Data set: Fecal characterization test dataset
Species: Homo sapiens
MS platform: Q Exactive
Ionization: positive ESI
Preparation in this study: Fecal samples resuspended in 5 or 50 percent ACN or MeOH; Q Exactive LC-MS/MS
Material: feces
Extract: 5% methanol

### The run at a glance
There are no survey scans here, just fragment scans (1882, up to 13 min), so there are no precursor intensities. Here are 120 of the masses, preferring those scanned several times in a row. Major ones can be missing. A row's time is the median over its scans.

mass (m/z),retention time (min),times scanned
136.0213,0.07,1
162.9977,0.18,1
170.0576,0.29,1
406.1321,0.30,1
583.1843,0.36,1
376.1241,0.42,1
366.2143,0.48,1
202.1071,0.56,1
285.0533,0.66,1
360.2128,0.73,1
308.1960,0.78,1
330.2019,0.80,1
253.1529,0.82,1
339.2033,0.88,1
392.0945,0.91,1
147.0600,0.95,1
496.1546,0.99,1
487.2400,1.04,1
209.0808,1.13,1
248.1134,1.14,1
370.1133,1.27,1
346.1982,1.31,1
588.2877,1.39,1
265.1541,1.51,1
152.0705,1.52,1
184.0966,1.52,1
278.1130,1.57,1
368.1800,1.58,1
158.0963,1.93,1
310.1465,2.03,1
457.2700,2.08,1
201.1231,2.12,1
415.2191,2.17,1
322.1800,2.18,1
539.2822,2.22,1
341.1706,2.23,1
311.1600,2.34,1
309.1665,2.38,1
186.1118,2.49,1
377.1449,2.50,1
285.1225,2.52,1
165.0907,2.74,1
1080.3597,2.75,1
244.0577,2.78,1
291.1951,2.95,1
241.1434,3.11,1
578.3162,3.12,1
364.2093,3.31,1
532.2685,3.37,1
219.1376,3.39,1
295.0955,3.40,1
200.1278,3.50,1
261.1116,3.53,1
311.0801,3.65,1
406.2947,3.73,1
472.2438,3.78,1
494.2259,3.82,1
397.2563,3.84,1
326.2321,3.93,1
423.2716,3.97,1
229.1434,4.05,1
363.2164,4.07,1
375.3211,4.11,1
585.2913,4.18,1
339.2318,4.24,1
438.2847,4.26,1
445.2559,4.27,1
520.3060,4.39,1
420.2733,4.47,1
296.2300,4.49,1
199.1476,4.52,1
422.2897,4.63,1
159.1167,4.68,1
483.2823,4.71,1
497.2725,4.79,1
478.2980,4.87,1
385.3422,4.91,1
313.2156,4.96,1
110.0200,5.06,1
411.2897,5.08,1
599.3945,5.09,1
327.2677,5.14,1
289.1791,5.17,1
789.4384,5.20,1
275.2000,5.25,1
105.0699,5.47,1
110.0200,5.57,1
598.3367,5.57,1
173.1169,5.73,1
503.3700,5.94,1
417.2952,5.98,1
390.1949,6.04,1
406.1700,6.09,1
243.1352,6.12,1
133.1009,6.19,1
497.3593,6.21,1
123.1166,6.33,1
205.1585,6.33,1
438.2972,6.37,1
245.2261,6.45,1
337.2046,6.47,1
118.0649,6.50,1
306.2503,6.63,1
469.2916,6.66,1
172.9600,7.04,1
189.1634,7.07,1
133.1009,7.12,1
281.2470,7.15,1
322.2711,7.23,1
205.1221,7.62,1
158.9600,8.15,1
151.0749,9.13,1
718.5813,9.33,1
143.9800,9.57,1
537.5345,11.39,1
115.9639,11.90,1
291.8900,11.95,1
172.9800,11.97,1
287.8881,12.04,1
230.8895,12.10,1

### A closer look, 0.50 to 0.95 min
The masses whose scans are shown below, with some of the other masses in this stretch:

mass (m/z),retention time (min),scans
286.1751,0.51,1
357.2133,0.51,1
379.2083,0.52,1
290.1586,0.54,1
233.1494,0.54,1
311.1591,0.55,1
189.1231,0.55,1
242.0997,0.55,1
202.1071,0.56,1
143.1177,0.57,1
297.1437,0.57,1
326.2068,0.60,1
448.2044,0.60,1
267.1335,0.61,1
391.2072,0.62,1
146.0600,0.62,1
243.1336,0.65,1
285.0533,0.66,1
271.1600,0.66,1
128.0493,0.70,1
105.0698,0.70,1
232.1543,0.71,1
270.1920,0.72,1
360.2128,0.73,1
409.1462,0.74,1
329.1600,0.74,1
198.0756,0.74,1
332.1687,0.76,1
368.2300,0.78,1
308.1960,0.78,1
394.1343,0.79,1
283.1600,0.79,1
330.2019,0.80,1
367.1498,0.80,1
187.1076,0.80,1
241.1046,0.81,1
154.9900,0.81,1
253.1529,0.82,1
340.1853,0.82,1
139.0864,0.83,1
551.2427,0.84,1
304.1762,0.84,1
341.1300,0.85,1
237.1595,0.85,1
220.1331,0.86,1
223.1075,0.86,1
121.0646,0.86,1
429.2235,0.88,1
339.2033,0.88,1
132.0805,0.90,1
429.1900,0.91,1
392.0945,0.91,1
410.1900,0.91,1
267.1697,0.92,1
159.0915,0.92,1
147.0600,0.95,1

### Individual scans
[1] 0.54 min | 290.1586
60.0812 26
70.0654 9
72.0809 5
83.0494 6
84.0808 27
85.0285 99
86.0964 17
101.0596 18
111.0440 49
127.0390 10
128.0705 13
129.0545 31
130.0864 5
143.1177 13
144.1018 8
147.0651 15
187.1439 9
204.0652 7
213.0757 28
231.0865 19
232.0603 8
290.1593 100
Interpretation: CAR 6:1;O2, C13H23NO6, [M+H]+; acylcarnitine by its class-specific fragments.
Peaks: 290.1593: precursor | 231.0865: C10H15O6+ (loss of C3H9N) | 213.0757: C10H13O5+ | 147.0651: C6H11O4+ | 144.1018: C7H14NO2+ | 130.0864: C6H12NO2+ | 129.0545: C6H9O3+ | 128.0705: C6H10NO2+ | 127.0390: C6H7O3+ | 111.0440: C6H7O2+ | 101.0596: C5H9O2+ | 86.0964: C5H12N+ | 85.0285: C4H5O2+ | 84.0808: C5H10N+ | 83.0494: C5H7O+ | 72.0809: C4H10N+ | 70.0654: C4H8N+ | 60.0812: C3H10N+

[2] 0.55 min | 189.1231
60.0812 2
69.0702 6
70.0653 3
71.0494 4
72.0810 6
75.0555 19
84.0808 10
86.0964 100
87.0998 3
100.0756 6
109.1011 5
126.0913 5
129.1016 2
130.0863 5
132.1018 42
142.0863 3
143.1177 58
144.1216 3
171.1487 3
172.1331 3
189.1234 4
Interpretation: [M+H]+, C8H16N2O3, CCC(C)C(NC(=O)CN)C(=O)O, Gly-Ile [level 2] No standard was run, so an isomer is possible.
Peaks: 189.1234: precursor | 143.1177: C7H15N2O+ (loss of CH2O2) | 132.1018: C6H14NO2+ (loss of C2H3NO) | 130.0863: C6H12NO2+ (loss of C2H5NO) | 129.1016: C6H13N2O+ (loss of C2H4O2) | 126.0913: C7H12NO+ (loss of CH5NO2) | 86.0964: C5H12N+ | 84.0808: C5H10N+ | 75.0555: C2H7N2O+ | 72.0810: C4H10N+ | 70.0653: C4H8N+ | 69.0702: C5H9+

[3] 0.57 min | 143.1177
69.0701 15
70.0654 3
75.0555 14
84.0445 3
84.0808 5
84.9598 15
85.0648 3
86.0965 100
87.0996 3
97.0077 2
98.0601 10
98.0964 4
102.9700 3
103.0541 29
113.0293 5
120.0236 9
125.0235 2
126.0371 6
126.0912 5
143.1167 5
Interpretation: The ion is C7H15N2O+. Likely class: Carboxylic acids and derivatives. May be an in-source fragment.
Peaks: 143.1167: precursor | 126.0912: C7H12NO+ (loss of NH3) | 98.0601: C5H8NO+ (loss of C2H7N) | 86.0965: C5H12N+ (loss of C2H3NO) | 84.0808: C5H10N+ (loss of C2H5NO) | 75.0555: C2H7N2O+ (loss of C5H8) | 69.0701: C5H9+ (loss of C2H6N2O)

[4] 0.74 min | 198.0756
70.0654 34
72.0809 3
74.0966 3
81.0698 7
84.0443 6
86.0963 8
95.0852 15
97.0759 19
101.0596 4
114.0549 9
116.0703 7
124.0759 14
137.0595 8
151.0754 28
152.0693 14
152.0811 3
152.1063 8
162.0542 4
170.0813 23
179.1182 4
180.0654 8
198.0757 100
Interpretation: Tentatively Succinyl-L-proline, O=C(O)CCC(=O)N1CCCC1C(=O)O (C9H13NO5, [M+H-H2O]+).
Peaks: 198.0757: precursor | 180.0654: C9H10NO3+ (loss of H2O) | 170.0813: C8H12NO3+ (loss of CO) | 162.0542: C9H8NO2+ (loss of 2 H2O) | 137.0595: C8H9O2+ (loss of CH3NO2) | 124.0759: C7H10NO+ (loss of C2H2O3) | 116.0703: C5H10NO2+ (loss of C4H2O2) | 114.0549: C5H8NO2+ (loss of C4H4O2) | 101.0596: C5H9O2+ (loss of C4H3NO2) | 95.0852: C7H11+ | 84.0443: C4H6NO+ | 81.0698: C6H9+ | 70.0654: C4H8N+
Chance of each structure for C9H13NO5 [M+H-H2O]+: 0.55 Succinyl-L-proline, O=C(O)CCC(=O)N1CCCC1C(=O)O | 0.45 not listed

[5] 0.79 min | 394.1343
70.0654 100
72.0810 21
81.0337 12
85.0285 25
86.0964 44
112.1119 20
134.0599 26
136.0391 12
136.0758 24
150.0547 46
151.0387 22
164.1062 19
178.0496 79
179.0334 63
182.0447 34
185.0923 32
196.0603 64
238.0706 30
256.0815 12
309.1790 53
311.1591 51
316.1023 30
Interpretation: By mass alone: 136.0758 C8H10NO+, 112.1119 C7H14N+, 86.0964 C5H12N+, 85.0285 C4H5O2+, 81.0337 C5H5O+, 72.0810 C4H10N+, 70.0654 C4H8N+. Often a marker: 136.0758 (tyrosine immonium), 86.0964 (leucine or isoleucine immonium), 70.0654 (proline immonium); isomers are possible. No confident formula. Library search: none.

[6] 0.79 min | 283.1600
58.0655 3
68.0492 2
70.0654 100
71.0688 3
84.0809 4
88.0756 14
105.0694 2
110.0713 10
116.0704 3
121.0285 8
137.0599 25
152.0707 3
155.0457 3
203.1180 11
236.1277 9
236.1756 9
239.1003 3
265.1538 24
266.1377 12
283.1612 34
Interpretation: By mass alone: 110.0713 C5H8N3+, 88.0756 C4H10NO+, 70.0654 C4H8N+. Often a marker: 70.0654 (proline immonium); isomers are possible. No confident formula. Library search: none.

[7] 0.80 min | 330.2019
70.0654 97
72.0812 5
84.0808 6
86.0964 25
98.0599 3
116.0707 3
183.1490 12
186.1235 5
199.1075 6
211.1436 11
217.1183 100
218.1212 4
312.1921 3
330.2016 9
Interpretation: Tentatively Ile-Pro-Thr, CCC(C)C(N)C(=O)N1CCCC1C(=O)NC(C(=O)O)C(C)O or a related isomer (C15H27N3O5, [M+H]+).
Peaks: 330.2016: precursor | 217.1183: C9H17N2O4+ | 211.1436: C11H19N2O2+ | 199.1075: C9H15N2O3+ | 186.1235: C8H16N3O2+ | 183.1490: C10H19N2O+ | 86.0964: C5H12N+ | 84.0808: C5H10N+ | 72.0812: C4H10N+ | 70.0654: C4H8N+

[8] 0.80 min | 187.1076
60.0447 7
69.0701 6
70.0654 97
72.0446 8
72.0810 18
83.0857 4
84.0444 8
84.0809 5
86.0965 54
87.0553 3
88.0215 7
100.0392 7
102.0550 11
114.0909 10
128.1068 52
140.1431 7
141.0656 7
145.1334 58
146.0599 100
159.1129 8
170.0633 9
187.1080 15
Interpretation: Best ion formula, uncertain: C8H15N2O3+.
Peaks: 187.1080: precursor | 159.1129: C7H15N2O2+ (loss of CO) | 141.0656: C6H9N2O2+ (loss of C2H6O) | 128.1068: C7H14NO+ (loss of CHNO2) | 114.0909: C6H12NO+ (loss of C2H3NO2) | 102.0550: C4H8NO2+ (loss of C4H7NO) | 100.0392: C4H6NO2+ (loss of C4H9NO) | 86.0965: C5H12N+ | 84.0809: C5H10N+ | 84.0444: C4H6NO+ | 72.0810: C4H10N+ | 72.0446: C3H6NO+ | 70.0654: C4H8N+ | 69.0701: C5H9+ | 60.0447: C2H6NO+

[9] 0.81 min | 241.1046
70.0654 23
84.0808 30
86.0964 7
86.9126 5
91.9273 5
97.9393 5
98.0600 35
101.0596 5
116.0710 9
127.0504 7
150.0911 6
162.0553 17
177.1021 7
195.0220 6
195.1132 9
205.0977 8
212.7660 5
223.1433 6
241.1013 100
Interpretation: By mass alone: 150.0911 C9H12NO+, 116.0710 C5H10NO2+, 101.0596 C5H9O2+, 98.0600 C5H8NO+, 86.0964 C5H12N+, 84.0808 C5H10N+, 70.0654 C4H8N+. Often a marker: 86.0964 (leucine or isoleucine immonium), 84.0808 (lysine or pipecolate immonium), 70.0654 (proline immonium); isomers are possible. No confident formula. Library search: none.

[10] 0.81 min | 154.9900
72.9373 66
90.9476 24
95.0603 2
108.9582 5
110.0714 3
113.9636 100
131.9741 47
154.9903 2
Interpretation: Likely inorganic or metal-containing ion.

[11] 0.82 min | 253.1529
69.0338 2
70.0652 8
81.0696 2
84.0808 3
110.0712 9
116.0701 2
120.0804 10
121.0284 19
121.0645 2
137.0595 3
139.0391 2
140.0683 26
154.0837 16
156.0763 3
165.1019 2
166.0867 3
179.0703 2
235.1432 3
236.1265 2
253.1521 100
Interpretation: Best ion formula, uncertain: C11H22N2NaO3+.
Peaks: 253.1521: precursor | 236.1265: C11H19NNaO3+ (loss of NH3) | 166.0867: C9H12NO2+ | 165.1019: C9H13N2O+ | 154.0837: C6H13NNaO2+ (loss of C5H9NO) | 140.0683: C5H11NNaO2+ | 139.0391: C7H7O3+ | 137.0595: C8H9O2+ | 121.0645: C8H9O+ | 121.0284: C7H5O2+ | 120.0804: C8H10N+ | 116.0701: C5H10NO2+ | 84.0808: C5H10N+ | 81.0696: C6H9+ | 70.0652: C4H8N+ | 69.0338: C4H5O+

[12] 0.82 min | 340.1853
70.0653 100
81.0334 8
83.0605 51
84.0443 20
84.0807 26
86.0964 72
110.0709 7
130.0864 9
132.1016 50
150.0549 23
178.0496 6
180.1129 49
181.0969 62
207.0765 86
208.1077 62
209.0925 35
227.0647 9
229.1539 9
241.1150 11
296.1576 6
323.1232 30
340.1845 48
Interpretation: By mass alone: 132.1016 C6H14NO2+, 130.0864 C6H12NO2+, 110.0709 C5H8N3+, 86.0964 C5H12N+, 84.0807 C5H10N+, 84.0443 C4H6NO+, 83.0605 C4H7N2+, 81.0334 C5H5O+, 70.0653 C4H8N+. Often a marker: 86.0964 (leucine or isoleucine immonium), 84.0807 (lysine or pipecolate immonium), 84.0443 (glutamate or glutamine fragment); isomers are possible. Ranked ion formulas (unconfirmed): C16H26N3O5+, score 0.08. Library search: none.

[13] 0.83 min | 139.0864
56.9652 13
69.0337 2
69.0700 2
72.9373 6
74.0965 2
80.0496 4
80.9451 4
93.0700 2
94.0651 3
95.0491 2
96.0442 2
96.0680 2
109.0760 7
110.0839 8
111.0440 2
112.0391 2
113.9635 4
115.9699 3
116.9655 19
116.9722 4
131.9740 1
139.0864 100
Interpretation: Best ion formula, uncertain: C7H11N2O+. The call may need more than this one scan.

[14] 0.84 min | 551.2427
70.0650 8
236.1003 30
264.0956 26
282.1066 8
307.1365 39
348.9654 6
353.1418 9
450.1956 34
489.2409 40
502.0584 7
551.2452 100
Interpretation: C22H36N6NaO9+; most likely C22H36N6O9 as [M+Na]+. No structure assigned. Likely class: Polypeptides. This ion alone may not settle the call.
Peaks: 551.2452: precursor | 450.1956: C18H29N5NaO7+ | 282.1066: C10H17N3NaO5+ | 264.0956: C10H15N3NaO4+ | 236.1003: C9H15N3NaO3+ | 70.0650: C4H8N+

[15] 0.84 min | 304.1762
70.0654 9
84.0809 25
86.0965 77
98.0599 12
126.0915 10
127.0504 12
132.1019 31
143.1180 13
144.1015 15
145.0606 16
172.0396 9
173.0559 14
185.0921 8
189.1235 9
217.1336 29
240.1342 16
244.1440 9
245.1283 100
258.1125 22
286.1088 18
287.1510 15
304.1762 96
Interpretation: Best ion formula, uncertain: C15H22N5O2+.
Peaks: 304.1762: precursor | 287.1510: C15H19N4O2+ (loss of NH3) | 245.1283: C14H17N2O2+ (loss of CH5N3) | 244.1440: C14H18N3O+ (loss of CH4N2O) | 217.1336: C13H17N2O+ (loss of C2H5N3O) | 172.0396: C10H6NO2+ | 144.1015: C7H14NO2+ | 143.1180: C7H15N2O+ | 132.1019: C6H14NO2+ | 127.0504: C5H7N2O2+ | 126.0915: C7H12NO+ | 98.0599: C5H8NO+ | 86.0965: C5H12N+ | 84.0809: C5H10N+ | 70.0654: C4H8N+
Chance of each structure for C15H21N5O2 [M+H]+: 0.41 N=C(N)NCCCC1NC(=O)C(Cc2ccccc2)NC1=O | 0.59 not listed

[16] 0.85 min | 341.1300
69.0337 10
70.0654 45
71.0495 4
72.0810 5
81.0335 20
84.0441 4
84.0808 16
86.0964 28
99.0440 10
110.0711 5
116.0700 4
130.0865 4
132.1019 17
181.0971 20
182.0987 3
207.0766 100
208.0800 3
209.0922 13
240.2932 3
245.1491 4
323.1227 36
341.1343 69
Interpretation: By mass alone: 132.1019 C6H14NO2+, 110.0711 C5H8N3+, 99.0440 C5H7O2+, 86.0964 C5H12N+, 84.0808 C5H10N+, 81.0335 C5H5O+, 70.0654 C4H8N+, 69.0337 C4H5O+. Often a marker: 86.0964 (leucine or isoleucine immonium), 84.0808 (lysine or pipecolate immonium), 70.0654 (proline immonium); isomers are possible. No confident formula. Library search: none.

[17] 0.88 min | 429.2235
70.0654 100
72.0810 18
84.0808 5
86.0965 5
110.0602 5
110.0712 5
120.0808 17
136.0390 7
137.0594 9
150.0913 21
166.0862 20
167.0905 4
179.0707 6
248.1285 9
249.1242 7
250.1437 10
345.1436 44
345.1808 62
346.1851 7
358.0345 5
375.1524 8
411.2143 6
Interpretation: C20H33N2O8+; most likely C20H32N2O8 as [M+H]+. No structure assigned. This scan alone may not settle the call.
Peaks: 345.1808: C19H25N2O4+ | 345.1436: C18H21N2O5+ | 250.1437: C14H20NO3+ | 249.1242: C13H17N2O3+ | 248.1285: C14H18NO3+ | 179.0707: C10H11O3+ | 166.0862: C9H12NO2+ | 150.0913: C9H12NO+ | 137.0594: C8H9O2+ | 136.0390: C7H6NO2+ | 120.0808: C8H10N+ | 110.0602: C6H8NO+ | 86.0965: C5H12N+ | 84.0808: C5H10N+ | 72.0810: C4H10N+ | 70.0654: C4H8N+
Chance of each structure for C20H32N2O8 [M+H]+: 0.16 COc1cc(CCC(=O)NCCCCNCC(=O)C(O)C(O)C(O)CO)ccc1O (in silico) | 0.84 not listed

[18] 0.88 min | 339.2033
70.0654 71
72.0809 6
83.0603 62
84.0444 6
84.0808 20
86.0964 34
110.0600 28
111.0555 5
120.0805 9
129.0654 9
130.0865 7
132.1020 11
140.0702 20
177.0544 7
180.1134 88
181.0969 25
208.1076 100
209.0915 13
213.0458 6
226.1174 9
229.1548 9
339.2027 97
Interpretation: By mass alone: 140.0702 C7H10NO2+, 132.1020 C6H14NO2+, 130.0865 C6H12NO2+, 129.0654 C5H9N2O2+, 120.0805 C8H10N+, 111.0555 C5H7N2O+, 110.0600 C6H8NO+, 86.0964 C5H12N+, 84.0808 C5H10N+, 84.0444 C4H6NO+, 83.0603 C4H7N2+, 72.0809 C4H10N+, 70.0654 C4H8N+. Often a marker: 86.0964 (leucine or isoleucine immonium), 84.0808 (lysine or pipecolate immonium), 70.0654 (proline immonium); isomers are possible. No confident formula. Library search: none.

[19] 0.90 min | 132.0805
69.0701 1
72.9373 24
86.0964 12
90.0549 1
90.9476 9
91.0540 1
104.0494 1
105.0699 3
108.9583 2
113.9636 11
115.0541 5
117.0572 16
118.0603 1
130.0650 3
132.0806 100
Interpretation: Best ion formula, uncertain: C9H10N+.

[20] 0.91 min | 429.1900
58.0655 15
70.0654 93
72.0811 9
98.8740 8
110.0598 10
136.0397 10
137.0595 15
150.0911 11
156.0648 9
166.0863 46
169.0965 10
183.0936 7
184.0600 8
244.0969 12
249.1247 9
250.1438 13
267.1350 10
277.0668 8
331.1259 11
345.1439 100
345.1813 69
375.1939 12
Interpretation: By mass alone: 150.0911 C9H12NO+, 110.0598 C6H8NO+, 72.0811 C4H10N+, 70.0654 C4H8N+, 58.0655 C3H8N+. Often a marker: 70.0654 (proline immonium); isomers are possible. No confident formula. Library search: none.

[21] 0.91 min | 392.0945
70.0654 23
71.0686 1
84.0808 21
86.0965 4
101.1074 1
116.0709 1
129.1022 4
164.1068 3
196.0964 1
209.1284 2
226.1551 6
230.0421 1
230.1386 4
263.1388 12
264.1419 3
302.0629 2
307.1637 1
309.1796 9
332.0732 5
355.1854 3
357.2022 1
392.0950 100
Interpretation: Losses from the precursor: C2H4O2 to 332.0732. By mass alone: 164.1068 C10H14NO+, 129.1022 C6H13N2O+, 116.0709 C5H10NO2+, 101.1074 C5H13N2+, 86.0965 C5H12N+, 84.0808 C5H10N+, 70.0654 C4H8N+. Often a marker: 86.0965 (leucine or isoleucine immonium), 84.0808 (lysine or pipecolate immonium), 70.0654 (proline immonium); isomers are possible. No confident formula. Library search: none.

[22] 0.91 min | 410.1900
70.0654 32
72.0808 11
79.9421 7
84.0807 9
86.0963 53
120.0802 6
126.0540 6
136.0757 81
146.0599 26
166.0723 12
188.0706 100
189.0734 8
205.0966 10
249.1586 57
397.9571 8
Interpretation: C19H28N3O7+; most likely C19H27N3O7 as [M+H]+. No structure assigned. Likely class: Polypeptides.
Peaks: 205.0966: C11H13N2O2+ | 188.0706: C11H10NO2+ | 146.0599: C9H8NO+ | 136.0757: C8H10NO+ | 126.0540: C6H8NO2+ | 120.0802: C8H10N+ | 86.0963: C5H12N+ | 84.0807: C5H10N+ | 72.0808: C4H10N+ | 70.0654: C4H8N+
Chance of each structure for C19H27N3O7 [M+H]+: 0.25 Leu-Tyr-Asp, CC(C)CC(N)C(=O)NC(Cc1ccc(O)cc1)C(=O)NC(CC(=O)O)C(=O)O | 0.06 Ile-Tyr-Asp, CCC(C)C(N)C(=O)NC(Cc1ccc(O)cc1)C(=O)NC(CC(=O)O)C(=O)O | 0.69 not listed

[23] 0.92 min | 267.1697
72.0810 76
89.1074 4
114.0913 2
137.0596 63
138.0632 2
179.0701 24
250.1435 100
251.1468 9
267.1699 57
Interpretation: [M+H]+ of C14H22N2O3, probably COc1cc(CCC(=O)NCCCCN)ccc1O.
Peaks: 267.1699: precursor | 250.1435: C14H20NO3+ (loss of NH3) | 179.0701: C10H11O3+ (loss of C4H12N2) | 137.0596: C8H9O2+ | 72.0810: C4H10N+
Chance of each structure for C14H22N2O3 [M+H]+: 0.77 COc1cc(CCC(=O)NCCCCN)ccc1O | 0.23 not listed

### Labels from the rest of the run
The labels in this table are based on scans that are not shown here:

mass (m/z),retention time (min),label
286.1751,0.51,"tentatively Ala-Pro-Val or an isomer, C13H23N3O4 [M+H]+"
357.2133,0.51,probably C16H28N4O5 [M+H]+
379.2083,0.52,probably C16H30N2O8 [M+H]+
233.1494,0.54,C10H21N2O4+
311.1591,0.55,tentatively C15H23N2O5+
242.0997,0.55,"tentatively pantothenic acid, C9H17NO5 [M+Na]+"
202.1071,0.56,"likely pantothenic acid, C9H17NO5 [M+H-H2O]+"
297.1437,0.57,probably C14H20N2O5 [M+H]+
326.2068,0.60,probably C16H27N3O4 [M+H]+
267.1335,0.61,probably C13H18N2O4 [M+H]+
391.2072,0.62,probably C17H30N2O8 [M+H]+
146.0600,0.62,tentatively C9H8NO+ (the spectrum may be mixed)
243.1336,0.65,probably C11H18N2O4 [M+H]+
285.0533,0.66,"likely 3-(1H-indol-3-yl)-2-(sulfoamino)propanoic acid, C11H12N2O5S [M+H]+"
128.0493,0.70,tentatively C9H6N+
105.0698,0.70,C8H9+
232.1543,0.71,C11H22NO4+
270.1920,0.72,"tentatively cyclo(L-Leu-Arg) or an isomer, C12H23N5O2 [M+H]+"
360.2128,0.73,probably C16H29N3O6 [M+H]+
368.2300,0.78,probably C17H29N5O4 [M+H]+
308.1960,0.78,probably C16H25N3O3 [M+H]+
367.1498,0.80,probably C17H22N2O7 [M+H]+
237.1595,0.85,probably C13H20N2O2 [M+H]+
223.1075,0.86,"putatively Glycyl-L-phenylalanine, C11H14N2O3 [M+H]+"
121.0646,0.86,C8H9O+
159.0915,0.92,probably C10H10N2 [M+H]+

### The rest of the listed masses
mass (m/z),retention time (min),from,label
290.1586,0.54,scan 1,"CAR 6:1;O2, C13H23NO6 [M+H]+"
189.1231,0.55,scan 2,"putatively Gly-Ile or an isomer, C8H16N2O3 [M+H]+"
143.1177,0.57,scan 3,C7H15N2O+
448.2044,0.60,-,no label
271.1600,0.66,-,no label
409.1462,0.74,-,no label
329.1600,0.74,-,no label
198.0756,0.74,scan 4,"tentatively Succinyl-L-proline, C9H13NO5 [M+H-H2O]+"
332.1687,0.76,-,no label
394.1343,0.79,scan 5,no label
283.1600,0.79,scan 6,no label
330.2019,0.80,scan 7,"tentatively Ile-Pro-Thr or an isomer, C15H27N3O5 [M+H]+"
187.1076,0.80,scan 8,tentatively C8H15N2O3+
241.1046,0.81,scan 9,no label
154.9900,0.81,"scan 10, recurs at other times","probably an inorganic or metal-containing ion (perhaps background, or a peak's tail)"
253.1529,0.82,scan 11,tentatively C11H22N2NaO3+
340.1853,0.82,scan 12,no label
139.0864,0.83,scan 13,tentatively C7H11N2O+
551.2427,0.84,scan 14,probably C22H36N6O9 [M+Na]+
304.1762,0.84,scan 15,tentatively C15H22N5O2+
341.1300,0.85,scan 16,no label
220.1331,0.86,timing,probably [M+H-NH3]+ of the molecule that gives 237.1595 (C13H20N2O2)
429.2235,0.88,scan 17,probably C20H32N2O8 [M+H]+
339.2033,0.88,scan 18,no label
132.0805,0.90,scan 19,tentatively C9H10N+
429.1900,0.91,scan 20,no label
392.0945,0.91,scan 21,no label
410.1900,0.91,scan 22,probably C19H27N3O7 [M+H]+
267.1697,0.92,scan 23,"likely COc1cc(CCC(=O)NCCCCN)ccc1O, C14H22N2O3 [M+H]+"
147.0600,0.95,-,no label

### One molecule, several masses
- At 0.85 min, 2 masses probably come from one molecule, C13H20N2O2: 237.1595 [M+H]+ and 220.1331 [M+H-NH3]+.